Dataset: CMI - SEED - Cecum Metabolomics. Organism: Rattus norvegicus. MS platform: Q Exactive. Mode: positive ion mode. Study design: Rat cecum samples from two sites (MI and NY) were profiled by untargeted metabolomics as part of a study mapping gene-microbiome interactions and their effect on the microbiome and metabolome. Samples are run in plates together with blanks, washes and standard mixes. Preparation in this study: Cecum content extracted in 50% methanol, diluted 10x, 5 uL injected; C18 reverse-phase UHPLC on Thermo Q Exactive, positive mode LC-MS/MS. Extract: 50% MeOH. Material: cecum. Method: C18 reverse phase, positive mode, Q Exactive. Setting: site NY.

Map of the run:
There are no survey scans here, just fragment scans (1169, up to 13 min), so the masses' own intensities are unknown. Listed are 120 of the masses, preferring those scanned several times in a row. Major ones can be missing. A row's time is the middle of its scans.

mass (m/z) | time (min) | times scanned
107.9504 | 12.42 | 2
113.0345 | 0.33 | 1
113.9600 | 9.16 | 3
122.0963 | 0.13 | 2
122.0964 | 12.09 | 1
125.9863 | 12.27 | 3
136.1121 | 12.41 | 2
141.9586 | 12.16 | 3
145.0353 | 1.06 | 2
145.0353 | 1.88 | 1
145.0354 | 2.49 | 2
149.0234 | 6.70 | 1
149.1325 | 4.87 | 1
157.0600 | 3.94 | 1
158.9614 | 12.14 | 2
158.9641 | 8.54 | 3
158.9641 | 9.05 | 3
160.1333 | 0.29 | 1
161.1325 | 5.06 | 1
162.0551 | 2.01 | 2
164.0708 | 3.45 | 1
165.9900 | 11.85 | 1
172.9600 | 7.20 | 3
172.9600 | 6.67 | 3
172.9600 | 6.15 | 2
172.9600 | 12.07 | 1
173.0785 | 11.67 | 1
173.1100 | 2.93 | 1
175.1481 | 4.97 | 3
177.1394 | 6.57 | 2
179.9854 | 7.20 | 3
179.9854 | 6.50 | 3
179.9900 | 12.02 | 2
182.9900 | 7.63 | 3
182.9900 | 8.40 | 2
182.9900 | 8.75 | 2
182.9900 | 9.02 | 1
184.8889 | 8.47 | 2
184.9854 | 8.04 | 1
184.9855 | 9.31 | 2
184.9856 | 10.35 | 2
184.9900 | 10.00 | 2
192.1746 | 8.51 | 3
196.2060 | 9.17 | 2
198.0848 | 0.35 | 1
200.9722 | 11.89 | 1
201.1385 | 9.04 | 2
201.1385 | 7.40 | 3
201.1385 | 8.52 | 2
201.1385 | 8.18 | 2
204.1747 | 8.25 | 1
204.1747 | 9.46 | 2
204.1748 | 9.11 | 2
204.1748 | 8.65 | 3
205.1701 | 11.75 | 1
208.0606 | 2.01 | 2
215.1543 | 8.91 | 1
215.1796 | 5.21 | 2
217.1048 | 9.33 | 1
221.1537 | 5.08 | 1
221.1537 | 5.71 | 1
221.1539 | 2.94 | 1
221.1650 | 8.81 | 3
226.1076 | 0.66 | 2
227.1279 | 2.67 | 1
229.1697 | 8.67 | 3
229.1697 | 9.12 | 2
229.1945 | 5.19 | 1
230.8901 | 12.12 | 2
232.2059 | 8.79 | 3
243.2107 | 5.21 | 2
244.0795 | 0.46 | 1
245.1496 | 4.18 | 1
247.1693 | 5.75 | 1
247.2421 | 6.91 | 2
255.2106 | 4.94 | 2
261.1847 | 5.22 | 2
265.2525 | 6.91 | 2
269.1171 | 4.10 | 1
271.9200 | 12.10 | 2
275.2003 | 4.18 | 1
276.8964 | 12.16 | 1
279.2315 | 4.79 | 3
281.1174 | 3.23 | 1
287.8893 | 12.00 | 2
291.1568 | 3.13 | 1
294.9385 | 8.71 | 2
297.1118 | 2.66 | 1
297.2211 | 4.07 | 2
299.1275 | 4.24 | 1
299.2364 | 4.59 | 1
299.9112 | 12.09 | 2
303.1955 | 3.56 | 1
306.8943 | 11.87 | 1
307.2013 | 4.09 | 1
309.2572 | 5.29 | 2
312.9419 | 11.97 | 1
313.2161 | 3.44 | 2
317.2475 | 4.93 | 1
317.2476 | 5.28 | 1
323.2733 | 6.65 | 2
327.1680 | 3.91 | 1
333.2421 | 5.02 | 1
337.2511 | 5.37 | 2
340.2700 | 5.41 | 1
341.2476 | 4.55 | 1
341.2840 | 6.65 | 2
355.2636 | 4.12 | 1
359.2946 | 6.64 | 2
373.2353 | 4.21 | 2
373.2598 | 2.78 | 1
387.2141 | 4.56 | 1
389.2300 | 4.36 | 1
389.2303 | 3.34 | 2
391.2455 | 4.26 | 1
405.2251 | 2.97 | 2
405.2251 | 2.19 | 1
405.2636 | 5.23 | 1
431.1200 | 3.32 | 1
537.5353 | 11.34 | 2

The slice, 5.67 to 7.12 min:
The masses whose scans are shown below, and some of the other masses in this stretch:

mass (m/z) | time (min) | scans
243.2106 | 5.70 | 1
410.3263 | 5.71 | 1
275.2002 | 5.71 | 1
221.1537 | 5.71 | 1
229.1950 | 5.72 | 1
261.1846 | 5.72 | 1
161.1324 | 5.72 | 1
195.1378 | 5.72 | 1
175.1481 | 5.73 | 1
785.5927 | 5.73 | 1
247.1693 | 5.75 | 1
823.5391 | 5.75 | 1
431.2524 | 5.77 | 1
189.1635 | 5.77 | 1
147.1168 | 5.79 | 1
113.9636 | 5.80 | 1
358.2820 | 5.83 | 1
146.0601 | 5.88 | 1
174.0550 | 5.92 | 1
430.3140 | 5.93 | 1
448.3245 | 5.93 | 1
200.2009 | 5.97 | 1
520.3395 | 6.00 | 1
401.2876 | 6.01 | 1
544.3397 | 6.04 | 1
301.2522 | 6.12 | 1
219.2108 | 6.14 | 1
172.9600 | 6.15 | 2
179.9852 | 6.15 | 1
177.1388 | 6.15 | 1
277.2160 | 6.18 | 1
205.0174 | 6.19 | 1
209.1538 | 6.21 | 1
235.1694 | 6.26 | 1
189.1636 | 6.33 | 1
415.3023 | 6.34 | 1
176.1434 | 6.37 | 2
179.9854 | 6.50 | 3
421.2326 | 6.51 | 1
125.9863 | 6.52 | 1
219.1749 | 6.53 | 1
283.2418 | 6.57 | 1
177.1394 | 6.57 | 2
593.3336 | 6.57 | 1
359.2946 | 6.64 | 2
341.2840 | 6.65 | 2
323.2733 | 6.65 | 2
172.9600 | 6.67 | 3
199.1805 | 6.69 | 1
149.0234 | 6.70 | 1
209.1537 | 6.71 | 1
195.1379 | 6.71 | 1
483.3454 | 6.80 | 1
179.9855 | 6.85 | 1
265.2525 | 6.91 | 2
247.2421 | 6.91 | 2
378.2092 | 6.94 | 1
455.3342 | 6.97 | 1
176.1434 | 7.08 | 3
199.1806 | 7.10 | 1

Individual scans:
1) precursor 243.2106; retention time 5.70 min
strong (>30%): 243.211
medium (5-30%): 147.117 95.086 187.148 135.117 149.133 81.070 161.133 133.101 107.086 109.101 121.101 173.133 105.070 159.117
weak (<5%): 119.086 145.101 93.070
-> Ion formula C18H27+; adduct and structure open. (p = 1.00).
Peaks:
  81.070 = C6H9+
  93.070 = C7H9+
  95.086 = C7H11+
  105.070 = C8H9+
  107.086 = C8H11+
  109.101 = C8H13+
  119.086 = C9H11+
  121.101 = C9H13+
  133.101 = C10H13+
  135.117 = C10H15+
  145.101 = C11H13+ (C7H14 lost)
  147.117 = C11H15+ (C7H12 lost)
  149.133 = C11H17+ (C7H10 lost)
  159.117 = C12H15+ (C6H12 lost)
  161.133 = C12H17+ (C6H10 lost)
  173.133 = C13H17+ (C5H10 lost)
  187.148 = C14H19+ (C4H8 lost)
  243.211 = C18H27+ (precursor)

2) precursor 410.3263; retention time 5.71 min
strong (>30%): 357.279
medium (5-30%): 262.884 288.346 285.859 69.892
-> [M+NH4]+ of C24H40O4; a weak lead is Hyodeoxycholic acid, CC(CCC(=O)O)C1CCC2C3CC(O)C4CC(O)CCC4(C)C3CCC12C or something close to it.

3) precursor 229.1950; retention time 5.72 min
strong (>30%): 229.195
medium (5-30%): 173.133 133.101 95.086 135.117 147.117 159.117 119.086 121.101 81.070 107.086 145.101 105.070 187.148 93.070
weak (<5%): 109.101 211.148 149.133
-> Ion formula C17H25+; adduct and structure open. (p = 0.99).
Peaks:
  81.070 = C6H9+
  93.070 = C7H9+
  95.086 = C7H11+
  105.070 = C8H9+
  107.086 = C8H11+
  109.101 = C8H13+
  119.086 = C9H11+
  121.101 = C9H13+
  133.101 = C10H13+ (C7H12 lost)
  135.117 = C10H15+ (C7H10 lost)
  145.101 = C11H13+ (C6H12 lost)
  147.117 = C11H15+ (C6H10 lost)
  149.133 = C11H17+ (C6H8 lost)
  159.117 = C12H15+ (C5H10 lost)
  173.133 = C13H17+ (C4H8 lost)
  187.148 = C14H19+ (C3H6 lost)
  229.195 = C17H25+ (precursor)

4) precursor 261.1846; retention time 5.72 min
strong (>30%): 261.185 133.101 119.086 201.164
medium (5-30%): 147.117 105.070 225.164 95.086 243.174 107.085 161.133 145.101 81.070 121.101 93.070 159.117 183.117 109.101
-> Ion formula C17H25O2+; adduct and structure open. (p = 1.00).
Peaks:
  81.070 = C6H9+
  93.070 = C7H9+
  95.086 = C7H11+
  105.070 = C8H9+
  107.085 = C8H11+
  109.101 = C8H13+
  119.086 = C9H11+
  121.101 = C9H13+
  133.101 = C10H13+
  145.101 = C11H13+
  147.117 = C11H15+
  159.117 = C12H15+
  161.133 = C12H17+
  183.117 = C14H15+
  201.164 = C15H21+ (C2H4O2 lost)
  225.164 = C17H21+ (2 H2O lost)
  243.174 = C17H23O+ (H2O lost)
  261.185 = C17H25O2+ (precursor)

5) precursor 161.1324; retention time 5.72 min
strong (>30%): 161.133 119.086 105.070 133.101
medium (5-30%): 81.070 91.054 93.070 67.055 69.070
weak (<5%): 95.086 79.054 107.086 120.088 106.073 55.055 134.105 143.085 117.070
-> Ion formula C12H17+; adduct and structure open. (p = 0.99).
Peaks:
  55.055 = C4H7+
  67.055 = C5H7+ (C7H10 lost)
  69.070 = C5H9+ (C7H8 lost)
  79.054 = C6H7+ (C6H10 lost)
  81.070 = C6H9+ (C6H8 lost)
  91.054 = C7H7+ (C5H10 lost)
  93.070 = C7H9+ (C5H8 lost)
  95.086 = C7H11+ (C5H6 lost)
  105.070 = C8H9+ (C4H8 lost)
  107.086 = C8H11+ (C4H6 lost)
  119.086 = C9H11+ (C3H6 lost)
  133.101 = C10H13+ (C2H4 lost)
  161.133 = C12H17+ (precursor)

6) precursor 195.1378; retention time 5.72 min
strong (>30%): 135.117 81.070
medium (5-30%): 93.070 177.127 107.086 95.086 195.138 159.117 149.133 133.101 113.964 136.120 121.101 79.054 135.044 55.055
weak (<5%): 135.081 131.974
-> Ion formula C12H19O2+; adduct and structure open. (p = 1.00).
Peaks:
  55.055 = C4H7+
  79.054 = C6H7+
  81.070 = C6H9+
  93.070 = C7H9+
  95.086 = C7H11+
  107.086 = C8H11+ (C4H8O2 lost)
  121.101 = C9H13+ (C3H6O2 lost)
  133.101 = C10H13+ (C2H6O2 lost)
  135.081 = C9H11O+ (C3H8O lost)
  135.117 = C10H15+ (C2H4O2 lost)
  149.133 = C11H17+ (CH2O2 lost)
  159.117 = C12H15+ (2 H2O lost)
  177.127 = C12H17O+ (H2O lost)
  195.138 = C12H19O2+ (precursor)

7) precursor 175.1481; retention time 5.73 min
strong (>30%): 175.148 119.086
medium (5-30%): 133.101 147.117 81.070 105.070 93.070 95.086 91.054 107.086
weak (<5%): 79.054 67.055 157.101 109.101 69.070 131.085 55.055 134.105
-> Ion formula C13H19+; adduct and structure open. (p = 1.00).
Peaks:
  55.055 = C4H7+
  67.055 = C5H7+
  69.070 = C5H9+
  79.054 = C6H7+ (C7H12 lost)
  81.070 = C6H9+ (C7H10 lost)
  91.054 = C7H7+ (C6H12 lost)
  93.070 = C7H9+ (C6H10 lost)
  95.086 = C7H11+ (C6H8 lost)
  105.070 = C8H9+ (C5H10 lost)
  107.086 = C8H11+ (C5H8 lost)
  109.101 = C8H13+ (C5H6 lost)
  119.086 = C9H11+ (C4H8 lost)
  131.085 = C10H11+ (C3H8 lost)
  133.101 = C10H13+ (C3H6 lost)
  147.117 = C11H15+ (C2H4 lost)
  175.148 = C13H19+ (precursor)

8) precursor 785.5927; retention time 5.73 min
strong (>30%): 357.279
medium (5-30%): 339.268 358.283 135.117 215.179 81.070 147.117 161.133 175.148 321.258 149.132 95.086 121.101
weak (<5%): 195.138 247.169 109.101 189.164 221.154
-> Comes out with scan 2, and the two masses fit one molecule, C24H40O4, as [M+NH4]+ there and [2M+H]+ here. The ion is then C48H81O8+.
Peaks:
  81.070 = C6H9+
  95.086 = C7H11+
  109.101 = C8H13+
  121.101 = C9H13+
  135.117 = C10H15+
  147.117 = C11H15+
  149.132 = C11H17+
  161.133 = C12H17+
  175.148 = C13H19+
  189.164 = C14H21+
  195.138 = C12H19O2+
  215.179 = C16H23+
  221.154 = C14H21O2+
  247.169 = C16H23O2+
  321.258 = C24H33+
  339.268 = C24H35O+
  357.279 = C24H37O2+

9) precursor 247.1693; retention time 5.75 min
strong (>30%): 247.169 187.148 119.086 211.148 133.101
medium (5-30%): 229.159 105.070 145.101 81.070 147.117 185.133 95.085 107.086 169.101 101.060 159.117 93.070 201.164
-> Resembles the [M+H-H2O]+ spectrum of 7-methylidene-10-oxo-4-propan-2-ylundec-5-enoic acid (C=C(C=CC(CCC(=O)O)C(C)C)CCC(C)=O, m/z 235.1693); the precursor differs by +C. That gives C16H23O2+. Treat the relationship as a lead only.
Peaks:
  81.070 = C6H9+
  93.070 = C7H9+
  95.085 = C7H11+
  101.060 = C5H9O2+
  105.070 = C8H9+
  107.086 = C8H11+
  119.086 = C9H11+
  133.101 = C10H13+
  145.101 = C11H13+
  147.117 = C11H15+
  159.117 = C12H15+ (C4H8O2 lost)
  169.101 = C13H13+
  185.133 = C14H17+ (C2H6O2 lost)
  187.148 = C14H19+ (C2H4O2 lost)
  211.148 = C16H19+ (2 H2O lost)
  229.159 = C16H21O+ (H2O lost)
  247.169 = C16H23O2+ (precursor)

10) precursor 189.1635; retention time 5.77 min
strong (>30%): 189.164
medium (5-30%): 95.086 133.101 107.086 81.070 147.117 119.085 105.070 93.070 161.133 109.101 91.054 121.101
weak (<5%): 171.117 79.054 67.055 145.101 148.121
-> Ion formula C14H21+; adduct and structure open. (p = 1.00).
Peaks:
  67.055 = C5H7+
  79.054 = C6H7+
  81.070 = C6H9+
  91.054 = C7H7+ (C7H14 lost)
  93.070 = C7H9+ (C7H12 lost)
  95.086 = C7H11+ (C7H10 lost)
  105.070 = C8H9+ (C6H12 lost)
  107.086 = C8H11+ (C6H10 lost)
  109.101 = C8H13+ (C6H8 lost)
  119.085 = C9H11+ (C5H10 lost)
  121.101 = C9H13+ (C5H8 lost)
  133.101 = C10H13+ (C4H8 lost)
  145.101 = C11H13+ (C3H8 lost)
  147.117 = C11H15+ (C3H6 lost)
  161.133 = C12H17+ (C2H4 lost)
  189.164 = C14H21+ (precursor)

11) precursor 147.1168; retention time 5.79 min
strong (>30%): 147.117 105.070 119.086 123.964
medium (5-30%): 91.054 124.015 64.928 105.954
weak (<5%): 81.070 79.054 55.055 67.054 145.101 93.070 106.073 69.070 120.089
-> Ion formula C11H15+; adduct and structure open. (p = 1.00).
Peaks:
  55.055 = C4H7+ (C7H8 lost)
  67.054 = C5H7+ (C6H8 lost)
  79.054 = C6H7+ (C5H8 lost)
  81.070 = C6H9+ (C5H6 lost)
  91.054 = C7H7+ (C4H8 lost)
  93.070 = C7H9+ (C4H6 lost)
  105.070 = C8H9+ (C3H6 lost)
  119.086 = C9H11+ (C2H4 lost)
  147.117 = C11H15+ (precursor)

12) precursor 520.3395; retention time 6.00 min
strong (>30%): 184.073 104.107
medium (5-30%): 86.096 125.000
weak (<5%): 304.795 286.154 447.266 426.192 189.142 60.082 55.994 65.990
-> lysophosphatidylcholine; LPC 18:2; C26H50NO7P; [M+H]+.
Peaks:
  86.096 = C5H12N+
  104.107 = C5H14NO+
  125.000 = C2H6O4P+
  184.073 = C5H15NO4P+

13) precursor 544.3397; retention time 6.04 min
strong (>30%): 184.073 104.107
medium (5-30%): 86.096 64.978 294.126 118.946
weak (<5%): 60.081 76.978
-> [M+H]+ of LPC 20:4, C28H50NO7P (rule-based lipid annotation).
Peaks:
  60.081 = C3H10N+
  86.096 = C5H12N+
  104.107 = C5H14NO+
  184.073 = C5H15NO4P+
  294.126 = C15H21NO3P+

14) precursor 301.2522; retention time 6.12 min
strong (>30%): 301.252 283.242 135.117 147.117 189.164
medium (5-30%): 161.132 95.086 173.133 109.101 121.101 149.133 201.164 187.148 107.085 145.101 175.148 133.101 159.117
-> Ion formula C21H33O+; adduct and structure open. (p = 1.00). Likely class: Steroids and steroid derivatives.
Peaks:
  95.086 = C7H11+
  107.085 = C8H11+
  109.101 = C8H13+
  121.101 = C9H13+
  133.101 = C10H13+
  135.117 = C10H15+
  145.101 = C11H13+
  147.117 = C11H15+
  149.133 = C11H17+
  159.117 = C12H15+
  161.132 = C12H17+
  173.133 = C13H17+
  175.148 = C13H19+
  187.148 = C14H19+
  189.164 = C14H21+
  201.164 = C15H21+
  283.242 = C21H31+ (H2O lost)
  301.252 = C21H33O+ (precursor)

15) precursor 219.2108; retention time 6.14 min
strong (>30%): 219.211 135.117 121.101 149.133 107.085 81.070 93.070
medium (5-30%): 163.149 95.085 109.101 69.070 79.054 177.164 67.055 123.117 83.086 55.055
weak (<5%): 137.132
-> Ion formula C16H27+; adduct and structure open. (p = 1.00).
Peaks:
  55.055 = C4H7+
  67.055 = C5H7+
  69.070 = C5H9+
  79.054 = C6H7+
  81.070 = C6H9+
  83.086 = C6H11+
  93.070 = C7H9+
  95.085 = C7H11+
  107.085 = C8H11+
  109.101 = C8H13+
  121.101 = C9H13+ (C7H14 lost)
  123.117 = C9H15+ (C7H12 lost)
  135.117 = C10H15+ (C6H12 lost)
  137.132 = C10H17+ (C6H10 lost)
  149.133 = C11H17+ (C5H10 lost)
  163.149 = C12H19+ (C4H8 lost)
  177.164 = C13H21+ (C3H6 lost)
  219.211 = C16H27+ (precursor)

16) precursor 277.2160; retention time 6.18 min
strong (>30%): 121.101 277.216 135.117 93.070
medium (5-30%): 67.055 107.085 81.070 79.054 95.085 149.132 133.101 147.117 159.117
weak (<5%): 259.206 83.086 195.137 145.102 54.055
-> Ion formula C18H29O2+; adduct and structure open. (p = 1.00). Likely class: Fatty Acyls.
Peaks:
  67.055 = C5H7+
  79.054 = C6H7+
  81.070 = C6H9+
  83.086 = C6H11+
  93.070 = C7H9+
  95.085 = C7H11+
  107.085 = C8H11+
  121.101 = C9H13+
  133.101 = C10H13+
  135.117 = C10H15+
  147.117 = C11H15+
  149.132 = C11H17+
  159.117 = C12H15+
  259.206 = C18H27O+ (H2O lost)
  277.216 = C18H29O2+ (precursor)

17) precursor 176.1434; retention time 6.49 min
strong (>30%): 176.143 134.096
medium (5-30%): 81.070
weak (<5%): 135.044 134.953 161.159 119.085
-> Ion formula C12H18N+; adduct and structure open. (p = 0.99).
Peaks:
  81.070 = C6H9+ (C6H9N lost)
  119.085 = C9H11+ (C3H7N lost)
  134.096 = C9H12N+ (C3H6 lost)
  176.143 = C12H18N+ (precursor)

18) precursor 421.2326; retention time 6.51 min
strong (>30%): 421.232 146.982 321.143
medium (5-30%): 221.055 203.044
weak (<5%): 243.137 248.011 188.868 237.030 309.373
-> Likely formula C18H39O7P ([M+Na]+, ion C18H39NaO7P+). (p = 1.00). Likely class: Organic phosphoric acids and derivatives.
Possible structures for C18H39O7P [M+Na]+ (probability):
  Tri(butoxyethyl)phosphate, CCCCOCCOP(=O)(OCCOCCCC)OCCOCCCC 0.17
  something else 0.83
Peaks:
  146.982 = C2H5NaO4P+
  203.044 = C6H13NaO4P+
  221.055 = C6H15NaO5P+
  321.143 = C12H27NaO6P+
  421.232 = C18H39NaO7P+ (precursor)

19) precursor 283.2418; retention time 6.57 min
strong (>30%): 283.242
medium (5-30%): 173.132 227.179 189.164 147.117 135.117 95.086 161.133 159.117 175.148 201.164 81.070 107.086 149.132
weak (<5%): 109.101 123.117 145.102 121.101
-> Ion formula C21H31+; adduct and structure open. (p = 0.95).
Possible structures for C21H34O2 [M+H-2H2O]+ (probability):
  C=CC1CCC2C3C(O)CC4CC(O)CCC4(C)C3CCC12C 0.15
  C=CC1CCC2C3CCC4CC(O)CCC4(C)C3CC(O)C12C 0.09
  something else 0.76
Peaks:
  81.070 = C6H9+
  95.086 = C7H11+
  107.086 = C8H11+
  109.101 = C8H13+
  121.101 = C9H13+
  123.117 = C9H15+
  135.117 = C10H15+
  145.102 = C11H13+
  147.117 = C11H15+
  149.132 = C11H17+
  159.117 = C12H15+
  161.133 = C12H17+
  173.132 = C13H17+
  175.148 = C13H19+
  189.164 = C14H21+ (C7H10 lost)
  201.164 = C15H21+ (C6H10 lost)
  227.179 = C17H23+ (C4H8 lost)
  283.242 = C21H31+ (precursor)

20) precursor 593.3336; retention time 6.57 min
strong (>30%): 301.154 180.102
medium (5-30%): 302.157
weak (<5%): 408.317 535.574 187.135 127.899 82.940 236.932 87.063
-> Likely formula C33H44N4O6 ([M+H]+, ion C33H45N4O6+). (p = 0.98). Likely class: Tetrapyrroles and derivatives.
Peaks:
  180.102 = C10H14NO2+
  301.154 = C17H21N2O3+

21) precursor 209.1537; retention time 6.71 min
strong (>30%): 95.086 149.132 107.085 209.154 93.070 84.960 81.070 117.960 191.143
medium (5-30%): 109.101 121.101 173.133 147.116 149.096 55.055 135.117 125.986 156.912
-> Ion formula C13H21O2+; adduct and structure open. (p = 1.00).
Peaks:
  55.055 = C4H7+
  81.070 = C6H9+
  93.070 = C7H9+
  95.086 = C7H11+
  107.085 = C8H11+
  109.101 = C8H13+
  121.101 = C9H13+ (C4H8O2 lost)
  135.117 = C10H15+ (C3H6O2 lost)
  147.116 = C11H15+ (C2H6O2 lost)
  149.096 = C10H13O+ (C3H8O lost)
  149.132 = C11H17+ (C2H4O2 lost)
  173.133 = C13H17+ (2 H2O lost)
  191.143 = C13H19O+ (H2O lost)
  209.154 = C13H21O2+ (precursor)

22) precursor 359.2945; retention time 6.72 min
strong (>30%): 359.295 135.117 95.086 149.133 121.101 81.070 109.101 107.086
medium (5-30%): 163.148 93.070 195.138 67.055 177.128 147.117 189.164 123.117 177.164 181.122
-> Level 2: Lithocholic acid | C24H40O3 | [M+H-H2O]+ | CC(CCC(=O)O)C1CCC2C3CCC4CC(O)CCC4(C)C3CCC12C.
Peaks:
  67.055 = C5H7+
  81.070 = C6H9+
  93.070 = C7H9+
  95.086 = C7H11+
  107.086 = C8H11+
  109.101 = C8H13+
  121.101 = C9H13+
  123.117 = C9H15+
  135.117 = C10H15+
  147.117 = C11H15+
  149.133 = C11H17+
  163.148 = C12H19+
  177.128 = C12H17O+
  177.164 = C13H21+
  181.122 = C11H17O2+
  189.164 = C14H21+
  195.138 = C12H19O2+
  359.295 = C24H39O2+ (precursor)

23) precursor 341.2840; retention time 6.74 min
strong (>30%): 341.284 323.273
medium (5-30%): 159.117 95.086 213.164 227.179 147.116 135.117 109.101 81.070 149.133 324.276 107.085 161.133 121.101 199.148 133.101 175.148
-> Elutes with scan 22, and the two masses fit one molecule, C24H40O3, as [M+H-H2O]+ there and [M+H-2H2O]+ here. The ion is then C24H37O+.
Possible structures (probability):
  CC(CCC=O)C1CCC2C3CCC4CC(O)CCC4(C)C3=CCC12C as [M+H-H2O]+ 0.04
  CC(=O)CCCC1CCC2C3CC=C4CC(O)CCC4(C)C3CCC12C as [M+H-H2O]+ 0.03
  Lithocholic acid, CC(CCC(=O)O)C1CCC2C3CCC4CC(O)CCC4(C)C3CCC12C as [M+H-2H2O]+ 0.03
  something else 0.90
Peaks:
  81.070 = C6H9+
  95.086 = C7H11+
  107.085 = C8H11+
  109.101 = C8H13+
  121.101 = C9H13+
  133.101 = C10H13+
  135.117 = C10H15+
  147.116 = C11H15+
  149.133 = C11H17+
  159.117 = C12H15+
  161.133 = C12H17+
  175.148 = C13H19+
  199.148 = C15H19+
  213.164 = C16H21+
  227.179 = C17H23+
  323.273 = C24H35+ (H2O lost)
  341.284 = C24H37O+ (precursor)

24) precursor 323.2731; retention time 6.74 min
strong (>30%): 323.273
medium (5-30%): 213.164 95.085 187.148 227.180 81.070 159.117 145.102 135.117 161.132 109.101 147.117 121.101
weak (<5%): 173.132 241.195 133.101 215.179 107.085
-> Ion formula C24H35+; adduct and structure open. (p = 0.94).
Peaks:
  81.070 = C6H9+
  95.085 = C7H11+
  107.085 = C8H11+
  109.101 = C8H13+
  121.101 = C9H13+
  133.101 = C10H13+
  135.117 = C10H15+
  145.102 = C11H13+
  147.117 = C11H15+
  159.117 = C12H15+
  161.132 = C12H17+
  173.132 = C13H17+
  187.148 = C14H19+
  213.164 = C16H21+
  215.179 = C16H23+
  227.180 = C17H23+ (C7H12 lost)
  241.195 = C18H25+ (C6H10 lost)
  323.273 = C24H35+ (precursor)

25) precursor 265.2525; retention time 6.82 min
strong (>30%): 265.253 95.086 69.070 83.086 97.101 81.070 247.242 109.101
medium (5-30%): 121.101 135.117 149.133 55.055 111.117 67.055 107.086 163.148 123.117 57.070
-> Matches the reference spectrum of FA 18:1: C18H34O2, ion [M+H-H2O]+. The chain is known only by its carbons and double bonds. (fatty acid).
Peaks:
  55.055 = C4H7+
  57.070 = C4H9+
  67.055 = C5H7+
  69.070 = C5H9+
  81.070 = C6H9+
  83.086 = C6H11+
  95.086 = C7H11+
  97.101 = C7H13+
  107.086 = C8H11+
  109.101 = C8H13+
  111.117 = C8H15+
  121.101 = C9H13+
  123.117 = C9H15+
  135.117 = C10H15+
  149.133 = C11H17+
  163.148 = C12H19+
  247.242 = C18H31+ (H2O lost)
  265.253 = C18H33O+ (precursor)

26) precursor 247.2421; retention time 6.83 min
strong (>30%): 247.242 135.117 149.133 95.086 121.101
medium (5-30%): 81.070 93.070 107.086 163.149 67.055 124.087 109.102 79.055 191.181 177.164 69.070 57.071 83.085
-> Comes out with scan 25, and together they fit one molecule, C18H34O2, as [M+H-H2O]+ there and [M+H-2H2O]+ here. So this ion is probably C18H31+.
Peaks:
  57.071 = C4H9+
  67.055 = C5H7+
  69.070 = C5H9+
  79.055 = C6H7+
  81.070 = C6H9+
  83.085 = C6H11+
  93.070 = C7H9+
  95.086 = C7H11+
  107.086 = C8H11+
  109.102 = C8H13+
  121.101 = C9H13+
  135.117 = C10H15+
  149.133 = C11H17+ (C7H14 lost)
  163.149 = C12H19+ (C6H12 lost)
  177.164 = C13H21+ (C5H10 lost)
  247.242 = C18H31+ (precursor)

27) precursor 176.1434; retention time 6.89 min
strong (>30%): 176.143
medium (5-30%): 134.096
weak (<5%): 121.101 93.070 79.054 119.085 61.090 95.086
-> Ion formula C12H18N+; adduct and structure open. (p = 0.96).
Peaks:
  79.054 = C6H7+ (C6H11N lost)
  93.070 = C7H9+ (C5H9N lost)
  95.086 = C7H11+ (C5H7N lost)
  119.085 = C9H11+ (C3H7N lost)
  121.101 = C9H13+ (C3H5N lost)
  134.096 = C9H12N+ (C3H6 lost)
  176.143 = C12H18N+ (precursor)

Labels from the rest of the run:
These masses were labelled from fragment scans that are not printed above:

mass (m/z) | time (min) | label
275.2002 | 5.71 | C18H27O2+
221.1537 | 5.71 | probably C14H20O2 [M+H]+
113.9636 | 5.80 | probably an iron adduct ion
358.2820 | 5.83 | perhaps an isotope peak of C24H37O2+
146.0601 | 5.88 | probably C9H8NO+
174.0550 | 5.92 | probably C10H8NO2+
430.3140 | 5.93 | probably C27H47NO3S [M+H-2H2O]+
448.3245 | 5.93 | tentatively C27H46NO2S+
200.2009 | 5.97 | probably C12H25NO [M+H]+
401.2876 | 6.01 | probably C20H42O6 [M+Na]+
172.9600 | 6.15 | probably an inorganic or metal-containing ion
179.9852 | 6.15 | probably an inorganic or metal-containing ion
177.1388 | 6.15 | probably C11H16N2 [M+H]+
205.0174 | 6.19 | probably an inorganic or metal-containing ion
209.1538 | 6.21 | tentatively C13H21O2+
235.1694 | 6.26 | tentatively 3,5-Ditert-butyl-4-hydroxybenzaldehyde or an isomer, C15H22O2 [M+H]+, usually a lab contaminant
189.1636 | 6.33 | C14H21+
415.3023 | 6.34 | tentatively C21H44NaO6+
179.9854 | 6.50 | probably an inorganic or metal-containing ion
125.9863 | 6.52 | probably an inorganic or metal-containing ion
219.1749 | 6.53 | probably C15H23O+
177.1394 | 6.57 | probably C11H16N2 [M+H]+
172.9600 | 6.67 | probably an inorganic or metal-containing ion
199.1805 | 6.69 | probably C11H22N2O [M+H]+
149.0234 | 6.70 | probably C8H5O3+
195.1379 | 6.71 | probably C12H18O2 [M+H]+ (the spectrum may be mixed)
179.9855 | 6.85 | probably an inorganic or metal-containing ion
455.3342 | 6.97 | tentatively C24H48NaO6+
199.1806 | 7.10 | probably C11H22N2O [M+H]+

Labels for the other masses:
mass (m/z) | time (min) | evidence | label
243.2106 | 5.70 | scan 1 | C18H27+
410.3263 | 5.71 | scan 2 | tentatively Hyodeoxycholic acid or an isomer, C24H40O4 [M+NH4]+
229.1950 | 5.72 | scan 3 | C17H25+
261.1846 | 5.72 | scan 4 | C17H25O2+
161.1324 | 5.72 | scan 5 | C12H17+
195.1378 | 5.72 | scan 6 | C12H19O2+
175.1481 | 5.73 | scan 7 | C13H19+
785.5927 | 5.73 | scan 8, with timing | probably [2M+H]+ of the molecule that gives 410.3263 (tentatively Hyodeoxycholic acid or an isomer)
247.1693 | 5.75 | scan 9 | C16H23O2+
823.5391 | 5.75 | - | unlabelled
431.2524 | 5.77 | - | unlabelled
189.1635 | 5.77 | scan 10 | C14H21+
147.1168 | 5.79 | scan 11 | C11H15+
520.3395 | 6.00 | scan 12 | LPC 18:2, C26H50NO7P [M+H]+
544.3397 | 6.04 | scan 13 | LPC 20:4, C28H50NO7P [M+H]+
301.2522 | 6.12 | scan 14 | C21H33O+
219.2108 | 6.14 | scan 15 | C16H27+
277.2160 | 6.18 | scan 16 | C18H29O2+
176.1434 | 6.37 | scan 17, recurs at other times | C12H18N+ (perhaps background, or a peak's tail)
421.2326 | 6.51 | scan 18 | probably C18H39O7P [M+Na]+
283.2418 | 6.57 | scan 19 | C21H31+
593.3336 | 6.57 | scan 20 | probably C33H44N4O6 [M+H]+
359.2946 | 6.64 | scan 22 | putatively Lithocholic acid, C24H40O3 [M+H-H2O]+
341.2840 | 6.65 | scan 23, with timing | probably [M+H-2H2O]+ of the molecule that gives 359.2946 (putatively Lithocholic acid)
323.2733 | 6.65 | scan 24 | C24H35+
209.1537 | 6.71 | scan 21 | C13H21O2+
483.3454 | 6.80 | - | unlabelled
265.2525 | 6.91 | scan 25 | putatively FA 18:1, C18H34O2 [M+H-H2O]+
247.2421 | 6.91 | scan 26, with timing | probably [M+H-2H2O]+ of the molecule that gives 265.2525 (putatively FA 18:1)
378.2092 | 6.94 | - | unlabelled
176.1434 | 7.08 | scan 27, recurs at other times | C12H18N+ (perhaps background, or a peak's tail)

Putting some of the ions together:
- At 5.71 min, 2 masses probably come from one molecule, tentatively Hyodeoxycholic acid or an isomer (C24H40O4): 410.3263 [M+NH4]+ and 785.5927 [2M+H]+.
- At 6.64 min, 2 masses probably come from one molecule, putatively Lithocholic acid (C24H40O3): 359.2946 [M+H-H2O]+ and 341.2840 [M+H-2H2O]+.
- At 6.91 min, 2 masses probably come from one molecule, putatively FA 18:1 (C18H34O2): 265.2525 [M+H-H2O]+ and 247.2421 [M+H-2H2O]+.